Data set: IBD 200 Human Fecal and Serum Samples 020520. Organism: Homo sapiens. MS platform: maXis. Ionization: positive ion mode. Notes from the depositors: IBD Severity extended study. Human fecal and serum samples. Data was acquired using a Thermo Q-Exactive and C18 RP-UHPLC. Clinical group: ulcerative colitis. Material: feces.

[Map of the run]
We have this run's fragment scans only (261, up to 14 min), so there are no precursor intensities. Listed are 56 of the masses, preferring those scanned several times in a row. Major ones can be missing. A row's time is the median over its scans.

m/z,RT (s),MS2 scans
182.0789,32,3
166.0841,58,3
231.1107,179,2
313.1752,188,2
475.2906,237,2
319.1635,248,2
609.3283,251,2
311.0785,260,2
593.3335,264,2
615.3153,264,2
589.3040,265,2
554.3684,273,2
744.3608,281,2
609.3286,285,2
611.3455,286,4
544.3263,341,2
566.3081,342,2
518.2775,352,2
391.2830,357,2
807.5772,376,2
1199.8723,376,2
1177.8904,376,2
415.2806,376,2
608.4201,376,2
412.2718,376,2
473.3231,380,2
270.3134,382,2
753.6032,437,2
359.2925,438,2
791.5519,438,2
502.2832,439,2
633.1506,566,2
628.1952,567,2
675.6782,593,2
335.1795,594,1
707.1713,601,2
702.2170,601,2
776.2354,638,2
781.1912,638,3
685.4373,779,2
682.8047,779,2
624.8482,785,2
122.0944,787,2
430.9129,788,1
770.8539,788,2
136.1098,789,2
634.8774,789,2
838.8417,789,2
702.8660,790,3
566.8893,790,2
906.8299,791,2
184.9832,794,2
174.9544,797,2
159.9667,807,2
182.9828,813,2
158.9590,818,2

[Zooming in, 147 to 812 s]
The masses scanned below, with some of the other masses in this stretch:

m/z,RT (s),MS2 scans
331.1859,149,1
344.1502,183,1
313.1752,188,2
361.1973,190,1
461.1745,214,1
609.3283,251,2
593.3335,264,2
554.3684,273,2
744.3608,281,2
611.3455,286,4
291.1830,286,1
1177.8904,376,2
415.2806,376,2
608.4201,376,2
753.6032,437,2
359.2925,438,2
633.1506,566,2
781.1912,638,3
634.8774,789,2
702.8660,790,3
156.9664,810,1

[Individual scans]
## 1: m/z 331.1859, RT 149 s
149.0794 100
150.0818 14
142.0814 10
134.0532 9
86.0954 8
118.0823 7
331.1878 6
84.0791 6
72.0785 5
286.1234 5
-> Fragments with one fitting formula: 86.0954 C5H12N+, 84.0791 C5H10N+, 72.0785 C4H10N+.

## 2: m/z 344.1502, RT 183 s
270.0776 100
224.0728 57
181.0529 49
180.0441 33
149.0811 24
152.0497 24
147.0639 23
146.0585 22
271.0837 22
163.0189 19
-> Best ion formula, uncertain: C16H26NO5S+.
Peak formulas, by exact mass:
  146.0585 C9H8NO+
  147.0639 C6H11O4+
  152.0497 C8H10NS+
  163.0189 C9H7OS+
  180.0441 C9H10NOS+
  224.0728 C11H14NO2S+
  270.0776 C12H16NO4S+

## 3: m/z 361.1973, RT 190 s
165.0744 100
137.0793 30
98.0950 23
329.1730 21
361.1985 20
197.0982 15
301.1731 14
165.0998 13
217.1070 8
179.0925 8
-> Mass differences fit C2H4O2 to 301.1731. Fragments with one fitting formula: 98.0950 C6H12N+.

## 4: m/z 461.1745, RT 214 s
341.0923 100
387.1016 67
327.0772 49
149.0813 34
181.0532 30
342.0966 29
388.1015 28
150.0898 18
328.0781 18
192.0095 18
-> Not annotated.

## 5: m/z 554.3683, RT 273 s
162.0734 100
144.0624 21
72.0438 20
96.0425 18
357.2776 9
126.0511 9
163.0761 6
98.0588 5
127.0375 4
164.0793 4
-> Ion C30H52NO8+, likely [M+H]+ of C30H51NO8; structure open. Class: Steroids and steroid derivatives.
Peak formulas, by exact mass:
  72.0438 C3H6NO+
  96.0425 C5H6NO+
  98.0588 C5H8NO+
  127.0375 C6H7O3+
  144.0624 C6H10NO3+
  162.0734 C6H12NO4+
  357.2776 C24H37O2+

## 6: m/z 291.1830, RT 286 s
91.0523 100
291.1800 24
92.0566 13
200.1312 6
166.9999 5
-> Best ion formula, uncertain: C20H23N2+.
Ranked candidates for C20H23N2 [M]+:
  1,3-dibenzyl-2,4,5-trimethyl-1H-imidazol-3-ium, Cc1c(C)[n+](Cc2ccccc2)c(C)n1Cc1ccccc1 0.22
  not listed 0.78
Peak formulas, by exact mass:
  91.0523 C7H7+
  291.1800 precursor

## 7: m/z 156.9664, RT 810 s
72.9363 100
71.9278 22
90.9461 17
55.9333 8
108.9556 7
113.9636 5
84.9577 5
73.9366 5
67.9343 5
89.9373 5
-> Reads as inorganic or metal-containing ion.

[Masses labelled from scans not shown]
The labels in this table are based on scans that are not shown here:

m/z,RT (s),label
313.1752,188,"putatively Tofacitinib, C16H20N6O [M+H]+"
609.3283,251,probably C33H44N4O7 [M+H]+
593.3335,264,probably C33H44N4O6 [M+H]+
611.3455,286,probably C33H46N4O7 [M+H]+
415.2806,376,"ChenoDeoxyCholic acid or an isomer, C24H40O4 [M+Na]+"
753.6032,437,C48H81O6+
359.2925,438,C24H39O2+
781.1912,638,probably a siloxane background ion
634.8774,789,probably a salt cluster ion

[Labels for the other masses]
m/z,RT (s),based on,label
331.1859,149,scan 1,no label
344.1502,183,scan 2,tentatively C16H26NO5S+
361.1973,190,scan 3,no label
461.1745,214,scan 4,no label
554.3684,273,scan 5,probably C30H51NO8 [M+H]+
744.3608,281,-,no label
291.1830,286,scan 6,tentatively C20H23N2+
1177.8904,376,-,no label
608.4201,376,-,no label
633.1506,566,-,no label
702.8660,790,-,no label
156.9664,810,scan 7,probably an inorganic or metal-containing ion